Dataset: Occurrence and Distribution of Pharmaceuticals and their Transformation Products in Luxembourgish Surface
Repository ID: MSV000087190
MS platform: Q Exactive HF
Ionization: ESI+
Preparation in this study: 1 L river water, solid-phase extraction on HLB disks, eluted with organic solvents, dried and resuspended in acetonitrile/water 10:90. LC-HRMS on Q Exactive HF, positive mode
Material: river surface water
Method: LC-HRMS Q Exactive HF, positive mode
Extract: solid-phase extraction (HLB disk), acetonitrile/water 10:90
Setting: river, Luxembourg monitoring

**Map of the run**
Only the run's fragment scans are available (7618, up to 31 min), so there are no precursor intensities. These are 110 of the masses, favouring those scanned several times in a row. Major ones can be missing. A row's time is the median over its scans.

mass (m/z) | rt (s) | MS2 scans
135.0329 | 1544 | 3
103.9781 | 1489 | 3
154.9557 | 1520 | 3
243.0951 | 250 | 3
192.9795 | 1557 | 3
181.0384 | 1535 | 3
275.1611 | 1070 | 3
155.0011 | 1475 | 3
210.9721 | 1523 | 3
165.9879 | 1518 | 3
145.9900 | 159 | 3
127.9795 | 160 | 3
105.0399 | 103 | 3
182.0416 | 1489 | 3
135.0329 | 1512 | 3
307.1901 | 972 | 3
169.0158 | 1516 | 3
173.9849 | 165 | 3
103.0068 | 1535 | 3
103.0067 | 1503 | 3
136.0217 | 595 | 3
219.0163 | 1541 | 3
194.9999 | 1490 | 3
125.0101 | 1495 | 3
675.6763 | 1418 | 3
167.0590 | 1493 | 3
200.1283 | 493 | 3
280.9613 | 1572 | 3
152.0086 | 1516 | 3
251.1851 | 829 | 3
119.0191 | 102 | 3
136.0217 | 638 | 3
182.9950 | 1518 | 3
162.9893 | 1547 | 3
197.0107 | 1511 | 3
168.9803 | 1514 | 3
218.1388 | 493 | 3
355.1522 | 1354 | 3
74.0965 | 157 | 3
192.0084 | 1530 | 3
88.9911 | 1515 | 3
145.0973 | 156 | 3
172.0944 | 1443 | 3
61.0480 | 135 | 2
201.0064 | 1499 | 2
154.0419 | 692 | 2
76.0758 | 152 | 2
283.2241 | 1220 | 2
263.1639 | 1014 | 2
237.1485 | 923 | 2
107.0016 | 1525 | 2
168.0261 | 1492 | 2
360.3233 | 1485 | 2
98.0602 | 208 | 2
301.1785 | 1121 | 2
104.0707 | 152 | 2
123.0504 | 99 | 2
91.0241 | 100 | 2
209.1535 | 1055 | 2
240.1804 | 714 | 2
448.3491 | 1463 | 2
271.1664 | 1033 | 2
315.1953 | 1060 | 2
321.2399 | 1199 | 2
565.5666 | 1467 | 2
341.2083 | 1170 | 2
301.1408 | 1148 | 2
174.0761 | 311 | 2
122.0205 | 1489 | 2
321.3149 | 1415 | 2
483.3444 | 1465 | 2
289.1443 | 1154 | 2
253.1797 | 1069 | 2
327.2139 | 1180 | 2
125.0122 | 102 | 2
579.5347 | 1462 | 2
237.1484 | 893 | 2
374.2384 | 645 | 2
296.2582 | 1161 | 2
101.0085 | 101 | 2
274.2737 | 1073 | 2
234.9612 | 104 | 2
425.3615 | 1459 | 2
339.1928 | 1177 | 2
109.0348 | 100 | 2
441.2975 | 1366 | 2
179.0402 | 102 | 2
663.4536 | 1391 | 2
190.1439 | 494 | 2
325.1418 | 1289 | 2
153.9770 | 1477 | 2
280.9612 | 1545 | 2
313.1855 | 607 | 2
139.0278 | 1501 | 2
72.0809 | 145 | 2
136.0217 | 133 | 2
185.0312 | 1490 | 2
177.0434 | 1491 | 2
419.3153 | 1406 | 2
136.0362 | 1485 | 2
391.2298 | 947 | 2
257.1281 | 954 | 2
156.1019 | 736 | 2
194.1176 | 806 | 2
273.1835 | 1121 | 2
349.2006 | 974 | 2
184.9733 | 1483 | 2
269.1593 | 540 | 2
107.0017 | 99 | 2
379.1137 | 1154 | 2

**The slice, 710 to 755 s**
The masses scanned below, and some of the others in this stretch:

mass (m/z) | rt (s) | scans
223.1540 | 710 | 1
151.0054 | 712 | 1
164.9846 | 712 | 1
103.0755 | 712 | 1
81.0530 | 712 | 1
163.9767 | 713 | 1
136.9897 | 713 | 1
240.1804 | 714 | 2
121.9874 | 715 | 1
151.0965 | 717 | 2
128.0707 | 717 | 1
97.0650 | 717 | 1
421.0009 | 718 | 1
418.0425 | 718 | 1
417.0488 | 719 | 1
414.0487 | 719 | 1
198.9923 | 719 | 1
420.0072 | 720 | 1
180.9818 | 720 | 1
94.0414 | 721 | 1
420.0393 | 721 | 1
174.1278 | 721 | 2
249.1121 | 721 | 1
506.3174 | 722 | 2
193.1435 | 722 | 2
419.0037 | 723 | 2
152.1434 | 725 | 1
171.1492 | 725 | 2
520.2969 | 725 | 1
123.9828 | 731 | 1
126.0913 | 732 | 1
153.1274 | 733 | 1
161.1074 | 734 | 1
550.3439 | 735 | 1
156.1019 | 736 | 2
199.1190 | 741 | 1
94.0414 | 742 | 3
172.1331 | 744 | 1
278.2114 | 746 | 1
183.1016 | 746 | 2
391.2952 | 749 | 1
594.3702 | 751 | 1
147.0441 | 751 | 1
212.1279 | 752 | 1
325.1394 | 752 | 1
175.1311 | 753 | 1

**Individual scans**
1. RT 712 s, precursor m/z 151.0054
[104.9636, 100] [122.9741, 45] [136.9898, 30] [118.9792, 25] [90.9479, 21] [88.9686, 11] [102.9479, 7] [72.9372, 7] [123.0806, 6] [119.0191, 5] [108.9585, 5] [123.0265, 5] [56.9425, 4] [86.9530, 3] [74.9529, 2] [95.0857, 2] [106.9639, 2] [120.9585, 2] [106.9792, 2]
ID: Reads as inorganic or metal-containing ion.

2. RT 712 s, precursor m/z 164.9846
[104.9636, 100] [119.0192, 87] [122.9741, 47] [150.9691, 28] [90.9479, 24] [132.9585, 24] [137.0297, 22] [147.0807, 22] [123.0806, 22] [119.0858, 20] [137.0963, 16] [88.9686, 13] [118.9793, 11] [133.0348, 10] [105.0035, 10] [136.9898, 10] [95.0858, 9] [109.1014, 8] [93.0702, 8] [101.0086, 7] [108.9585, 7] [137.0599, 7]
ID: Likely iron adduct ion: FeC3H9O4+. A better scan would help confirm this.

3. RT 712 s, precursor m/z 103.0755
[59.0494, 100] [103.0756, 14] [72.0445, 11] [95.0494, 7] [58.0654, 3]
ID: The ion is C5H11O2+. Possibly formed in the source.
Peak formulas, by exact mass:
- 59.0494 = C3H7O+ loss of C2H4O
- 103.0756 = C5H11O2+ (precursor)

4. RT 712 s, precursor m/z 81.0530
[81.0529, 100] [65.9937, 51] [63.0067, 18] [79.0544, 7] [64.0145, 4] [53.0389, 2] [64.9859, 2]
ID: Tentative composition C5H6N+. The selected precursor is its M+1 isotope peak.

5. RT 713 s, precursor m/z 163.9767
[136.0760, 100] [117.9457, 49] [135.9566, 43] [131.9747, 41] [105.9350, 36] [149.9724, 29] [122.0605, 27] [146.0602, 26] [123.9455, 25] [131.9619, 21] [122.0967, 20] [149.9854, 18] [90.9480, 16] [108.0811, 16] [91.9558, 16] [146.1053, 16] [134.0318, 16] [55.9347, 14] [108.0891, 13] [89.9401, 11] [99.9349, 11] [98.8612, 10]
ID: Likely iron adduct ion: FeC3H8O4+. A better scan would help confirm this.

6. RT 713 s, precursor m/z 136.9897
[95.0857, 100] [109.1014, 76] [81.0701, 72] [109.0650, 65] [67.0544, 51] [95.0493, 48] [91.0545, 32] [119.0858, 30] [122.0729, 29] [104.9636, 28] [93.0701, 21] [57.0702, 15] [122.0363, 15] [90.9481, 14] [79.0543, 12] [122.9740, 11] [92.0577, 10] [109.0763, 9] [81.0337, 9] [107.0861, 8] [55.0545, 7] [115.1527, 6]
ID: Precursor loses CH4O to 104.9636, C2H6O to 90.9481.

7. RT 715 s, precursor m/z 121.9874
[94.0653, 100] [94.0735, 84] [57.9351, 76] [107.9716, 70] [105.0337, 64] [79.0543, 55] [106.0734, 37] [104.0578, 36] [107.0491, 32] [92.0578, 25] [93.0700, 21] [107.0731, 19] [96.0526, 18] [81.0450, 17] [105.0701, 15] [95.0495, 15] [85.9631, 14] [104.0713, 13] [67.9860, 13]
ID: No confident match or formula.

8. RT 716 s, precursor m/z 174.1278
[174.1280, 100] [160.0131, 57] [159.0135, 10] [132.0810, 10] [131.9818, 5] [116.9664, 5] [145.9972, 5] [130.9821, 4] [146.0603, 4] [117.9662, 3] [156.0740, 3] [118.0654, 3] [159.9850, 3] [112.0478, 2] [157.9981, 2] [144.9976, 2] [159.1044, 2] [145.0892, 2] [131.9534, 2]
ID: Tentative composition C12H16N+. Another ion of the same compound would help confirm this.

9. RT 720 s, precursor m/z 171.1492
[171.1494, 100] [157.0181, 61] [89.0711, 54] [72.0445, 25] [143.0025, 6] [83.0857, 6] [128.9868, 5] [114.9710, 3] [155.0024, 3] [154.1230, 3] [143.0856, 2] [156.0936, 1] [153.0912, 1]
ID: Tentative composition C9H19N2O+.
Peak formulas, by exact mass:
- 72.0445 = C3H6NO+ loss of C6H13N
- 83.0857 = C6H11+ loss of C3H8N2O
- 89.0711 = C3H9N2O+ loss of C6H10
- 154.1230 = C9H16NO+ loss of NH3
- 171.1494 = C9H19N2O+ (precursor)

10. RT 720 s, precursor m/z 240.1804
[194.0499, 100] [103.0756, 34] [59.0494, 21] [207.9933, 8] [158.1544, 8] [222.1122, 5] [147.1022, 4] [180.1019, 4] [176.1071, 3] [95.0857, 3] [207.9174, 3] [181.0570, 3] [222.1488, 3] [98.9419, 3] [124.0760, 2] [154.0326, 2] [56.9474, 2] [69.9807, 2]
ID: The ion is C10H26NO5+.

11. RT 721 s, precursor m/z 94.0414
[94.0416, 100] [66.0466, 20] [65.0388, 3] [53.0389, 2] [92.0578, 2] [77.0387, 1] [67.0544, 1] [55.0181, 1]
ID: Precursor loses CO to 66.0466. By mass alone: 77.0387 C6H5+, 65.0388 C5H5+, 53.0389 C4H5+.

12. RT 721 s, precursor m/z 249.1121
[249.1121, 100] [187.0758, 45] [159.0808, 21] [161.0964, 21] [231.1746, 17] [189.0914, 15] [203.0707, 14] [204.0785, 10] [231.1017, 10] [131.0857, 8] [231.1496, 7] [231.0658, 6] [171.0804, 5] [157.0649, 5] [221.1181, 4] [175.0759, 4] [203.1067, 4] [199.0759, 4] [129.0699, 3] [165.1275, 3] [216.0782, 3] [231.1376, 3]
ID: The ion is C14H17O4+.
Peak formulas, by exact mass:
- 129.0699 = C10H9+
- 131.0857 = C10H11+
- 157.0649 = C11H9O+ loss of C3H8O3
- 159.0808 = C11H11O+ loss of C3H6O3
- 161.0964 = C11H13O+ loss of C3H4O3
- 165.1275 = C11H17O+ loss of C3O3
- 171.0804 = C12H11O+ loss of C2H6O3
- 175.0759 = C11H11O2+ loss of C3H6O2
- 187.0758 = C12H11O2+ loss of C2H6O2
- 189.0914 = C12H13O2+ loss of C2H4O2
- 199.0759 = C13H11O2+
- 203.0707 = C12H11O3+ loss of C2H6O
- 203.1067 = C13H15O2+ loss of CH2O2
- 204.0785 = C12H12O3+•
- 221.1181 = C13H17O3+ loss of CO
- 231.1017 = C14H15O3+ loss of H2O
- 249.1121 = C14H17O4+ (precursor)

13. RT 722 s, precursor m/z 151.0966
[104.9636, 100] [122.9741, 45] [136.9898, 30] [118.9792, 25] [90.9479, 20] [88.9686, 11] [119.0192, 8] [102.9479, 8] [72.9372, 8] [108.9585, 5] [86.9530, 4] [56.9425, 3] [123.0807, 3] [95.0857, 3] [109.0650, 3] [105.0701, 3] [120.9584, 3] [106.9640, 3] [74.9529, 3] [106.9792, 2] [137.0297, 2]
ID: C6H15O4+; most likely C6H14O4 as [M+H]+. No structure assigned. Much of the strong signal is not assigned to this ion.

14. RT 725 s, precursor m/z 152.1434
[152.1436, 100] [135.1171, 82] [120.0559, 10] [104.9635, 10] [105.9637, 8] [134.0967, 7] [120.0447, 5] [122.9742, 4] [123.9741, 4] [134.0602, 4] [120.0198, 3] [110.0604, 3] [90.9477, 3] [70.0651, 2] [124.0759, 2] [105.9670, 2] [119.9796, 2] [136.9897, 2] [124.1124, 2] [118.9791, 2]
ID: The ion is C10H18N+. Likely class: Organonitrogen compounds.
Peak formulas, by exact mass:
- 135.1171 = C10H15+ loss of NH3
- 152.1436 = C10H18N+ (precursor)

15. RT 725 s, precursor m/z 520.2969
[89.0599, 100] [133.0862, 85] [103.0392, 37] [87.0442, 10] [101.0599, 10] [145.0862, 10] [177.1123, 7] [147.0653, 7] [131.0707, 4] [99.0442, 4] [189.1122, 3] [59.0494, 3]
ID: C21H46NO13+; most likely C21H42O13 as [M+NH4]+. No structure assigned.
Peak formulas, by exact mass:
- 87.0442 = C4H7O2+
- 89.0599 = C4H9O2+
- 99.0442 = C5H7O2+
- 101.0599 = C5H9O2+
- 103.0392 = C4H7O3+
- 131.0707 = C6H11O3+
- 133.0862 = C6H13O3+
- 145.0862 = C7H13O3+
- 147.0653 = C6H11O4+
- 177.1123 = C8H17O4+

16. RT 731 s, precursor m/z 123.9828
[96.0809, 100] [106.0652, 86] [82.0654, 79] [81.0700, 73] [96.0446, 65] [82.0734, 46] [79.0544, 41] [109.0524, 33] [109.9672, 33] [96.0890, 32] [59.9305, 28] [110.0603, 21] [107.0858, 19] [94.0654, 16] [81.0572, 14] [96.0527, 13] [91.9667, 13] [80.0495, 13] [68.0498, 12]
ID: Not annotated.

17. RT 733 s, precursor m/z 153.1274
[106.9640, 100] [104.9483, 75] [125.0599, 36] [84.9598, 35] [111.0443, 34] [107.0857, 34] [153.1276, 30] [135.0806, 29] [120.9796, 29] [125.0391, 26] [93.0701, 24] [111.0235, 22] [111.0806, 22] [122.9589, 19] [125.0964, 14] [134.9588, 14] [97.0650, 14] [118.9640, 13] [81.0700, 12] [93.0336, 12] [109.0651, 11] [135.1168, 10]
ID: The ion is C10H17O+. Much of the strong signal is not assigned to this ion.

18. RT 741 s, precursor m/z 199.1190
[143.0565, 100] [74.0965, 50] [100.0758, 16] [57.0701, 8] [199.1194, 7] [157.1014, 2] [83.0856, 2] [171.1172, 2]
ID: C8H15N4O2+; most likely C8H14N4O2 as [M+H]+. No structure assigned.
Ranked candidates for C8H14N4O2 [M+H]+:
- Terbuthylazine-TP CSCD648241 (LM6), Cn1c(=O)nc(NC(C)(C)C)[nH]c1=O 10%
- not listed 90%
Peak formulas, by exact mass:
- 57.0701 = C4H9+
- 74.0965 = C4H12N+
- 100.0758 = C5H10NO+ loss of C3H5N3O
- 143.0565 = C4H7N4O2+ loss of C4H8
- 199.1194 = C8H15N4O2+ (precursor)

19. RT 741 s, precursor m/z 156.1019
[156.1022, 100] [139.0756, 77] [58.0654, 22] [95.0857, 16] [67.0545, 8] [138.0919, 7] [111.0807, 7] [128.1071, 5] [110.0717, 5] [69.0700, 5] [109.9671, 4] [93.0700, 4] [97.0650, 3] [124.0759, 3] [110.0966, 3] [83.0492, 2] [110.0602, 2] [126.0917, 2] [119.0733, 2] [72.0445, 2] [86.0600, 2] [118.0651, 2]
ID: The ion is C8H14NO2+.
Peak formulas, by exact mass:
- 58.0654 = C3H8N+ loss of C5H6O2
- 67.0545 = C5H7+ loss of C3H7NO2
- 69.0700 = C5H9+ loss of C3H5NO2
- 93.0700 = C7H9+ loss of CH5NO2
- 95.0857 = C7H11+ loss of CH3NO2
- 97.0650 = C6H9O+ loss of C2H5NO
- 110.0966 = C7H12N+ loss of CH2O2
- 111.0807 = C7H11O+ loss of CH3NO
- 124.0759 = C7H10NO+ loss of CH4O
- 128.1071 = C7H14NO+ loss of CO
- 138.0919 = C8H12NO+ loss of H2O
- 139.0756 = C8H11O2+ loss of NH3
- 156.1022 = C8H14NO2+ (precursor)

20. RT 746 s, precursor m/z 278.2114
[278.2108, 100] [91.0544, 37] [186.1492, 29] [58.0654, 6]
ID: C17H28NO2+; most likely C17H28NO2 as [M]+. No structure assigned. Likely class: Benzene and substituted derivatives.
Ranked candidates for C17H28NO2 [M]+:
- C[N+](C)(CCCCCCCC(=O)O)Cc1ccccc1 (in silico) 24%
- not listed 76%
Peak formulas, by exact mass:
- 58.0654 = C3H8N+
- 91.0544 = C7H7+
- 186.1492 = C10H20NO2+ loss of C7H8
- 278.2108 = C17H28NO2+ (precursor)

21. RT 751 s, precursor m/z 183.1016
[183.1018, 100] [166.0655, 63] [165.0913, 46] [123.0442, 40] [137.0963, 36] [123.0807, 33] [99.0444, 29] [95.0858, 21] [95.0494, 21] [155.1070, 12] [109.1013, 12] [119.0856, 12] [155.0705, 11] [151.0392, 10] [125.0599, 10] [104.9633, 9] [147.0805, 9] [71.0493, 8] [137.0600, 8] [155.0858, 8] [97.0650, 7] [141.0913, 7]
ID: Precursor loses H2O to 165.0913, CO to 155.1070, CH2O2 to 137.0963, C2H4O2 to 123.0807. By mass alone: 155.1070 C9H15O2+, 155.0705 C8H11O3+, 141.0913 C8H13O2+, 137.0963 C9H13O+, 125.0599 C7H9O2+, 123.0807 C8H11O+, 123.0442 C7H7O2+, 119.0856 C9H11+, 109.1013 C8H13+, 99.0444 C5H7O2+, 97.0650 C6H9O+, 95.0858 C7H11+, 95.0494 C6H7O+, 71.0493 C4H7O+.

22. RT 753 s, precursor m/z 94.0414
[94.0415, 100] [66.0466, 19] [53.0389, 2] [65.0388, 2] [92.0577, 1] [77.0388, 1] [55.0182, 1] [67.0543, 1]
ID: Precursor loses CO to 66.0466. By mass alone: 77.0388 C6H5+, 65.0388 C5H5+, 53.0389 C4H5+.

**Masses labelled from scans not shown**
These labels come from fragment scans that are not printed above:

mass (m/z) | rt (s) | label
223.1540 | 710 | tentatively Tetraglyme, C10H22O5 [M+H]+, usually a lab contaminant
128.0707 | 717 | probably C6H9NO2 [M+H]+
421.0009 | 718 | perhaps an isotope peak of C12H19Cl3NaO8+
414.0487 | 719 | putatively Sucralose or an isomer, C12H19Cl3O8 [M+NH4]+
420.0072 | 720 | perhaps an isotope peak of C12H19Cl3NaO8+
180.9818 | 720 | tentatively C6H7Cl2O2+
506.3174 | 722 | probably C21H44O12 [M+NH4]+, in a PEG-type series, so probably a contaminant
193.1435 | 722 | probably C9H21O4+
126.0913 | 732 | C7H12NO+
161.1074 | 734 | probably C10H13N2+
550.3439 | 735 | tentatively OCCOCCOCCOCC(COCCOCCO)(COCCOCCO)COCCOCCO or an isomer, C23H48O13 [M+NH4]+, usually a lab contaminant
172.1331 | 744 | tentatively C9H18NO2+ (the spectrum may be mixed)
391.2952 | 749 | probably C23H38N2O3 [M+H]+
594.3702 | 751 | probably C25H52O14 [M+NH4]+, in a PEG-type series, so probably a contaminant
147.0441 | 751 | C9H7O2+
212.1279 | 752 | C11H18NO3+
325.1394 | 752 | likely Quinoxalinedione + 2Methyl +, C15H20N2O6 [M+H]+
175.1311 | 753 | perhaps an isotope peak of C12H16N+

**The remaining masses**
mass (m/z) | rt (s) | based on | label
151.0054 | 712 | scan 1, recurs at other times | probably an inorganic or metal-containing ion (perhaps background, or a peak's tail)
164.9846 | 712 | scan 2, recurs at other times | probably an iron adduct ion (perhaps background, or a peak's tail)
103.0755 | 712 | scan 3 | C5H11O2+
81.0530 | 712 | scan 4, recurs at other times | perhaps an isotope peak of C5H6N+ (perhaps background, or a peak's tail)
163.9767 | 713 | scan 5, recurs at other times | probably an iron adduct ion (perhaps background, or a peak's tail)
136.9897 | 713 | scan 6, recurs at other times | unlabelled (perhaps background, or a peak's tail)
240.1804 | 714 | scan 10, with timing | probably [M+NH4]+ of the molecule that gives 223.1540 (tentatively Tetraglyme), usually a lab contaminant
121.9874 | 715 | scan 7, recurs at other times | unlabelled (perhaps background, or a peak's tail)
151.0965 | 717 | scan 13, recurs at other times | probably C6H14O4 [M+H]+ (the spectrum may be mixed) (perhaps background, or a peak's tail)
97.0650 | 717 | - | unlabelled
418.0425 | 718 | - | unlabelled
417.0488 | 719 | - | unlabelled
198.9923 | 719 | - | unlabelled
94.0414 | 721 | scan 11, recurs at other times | unlabelled (perhaps background, or a peak's tail)
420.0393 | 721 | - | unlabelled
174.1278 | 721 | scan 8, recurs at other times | tentatively C12H16N+ (perhaps background, or a peak's tail)
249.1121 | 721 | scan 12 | C14H17O4+
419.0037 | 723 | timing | probably [M+Na]+ of the molecule that gives 414.0487 (putatively Sucralose or an isomer)
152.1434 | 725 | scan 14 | C10H18N+
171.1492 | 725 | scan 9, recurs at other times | tentatively C9H19N2O+ (perhaps background, or a peak's tail)
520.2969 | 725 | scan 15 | probably C21H42O13 [M+NH4]+
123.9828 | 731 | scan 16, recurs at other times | unlabelled (perhaps background, or a peak's tail)
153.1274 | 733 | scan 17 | probably C10H17O+ (the spectrum may be mixed)
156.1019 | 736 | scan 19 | C8H14NO2+
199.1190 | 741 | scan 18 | probably C8H14N4O2 [M+H]+
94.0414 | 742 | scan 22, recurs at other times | unlabelled (perhaps background, or a peak's tail)
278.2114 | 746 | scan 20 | probably C17H28NO2 [M]+
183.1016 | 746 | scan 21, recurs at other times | unlabelled (perhaps background, or a peak's tail)

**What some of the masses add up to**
- At 710 s, 2 masses probably come from one molecule, tentatively Tetraglyme (C10H22O5), usually a lab contaminant: 223.1540 [M+H]+ and 240.1804 [M+NH4]+.
- At 719 s, 2 masses probably come from one molecule, putatively Sucralose or an isomer (C12H19Cl3O8): 414.0487 [M+NH4]+ and 419.0037 [M+Na]+.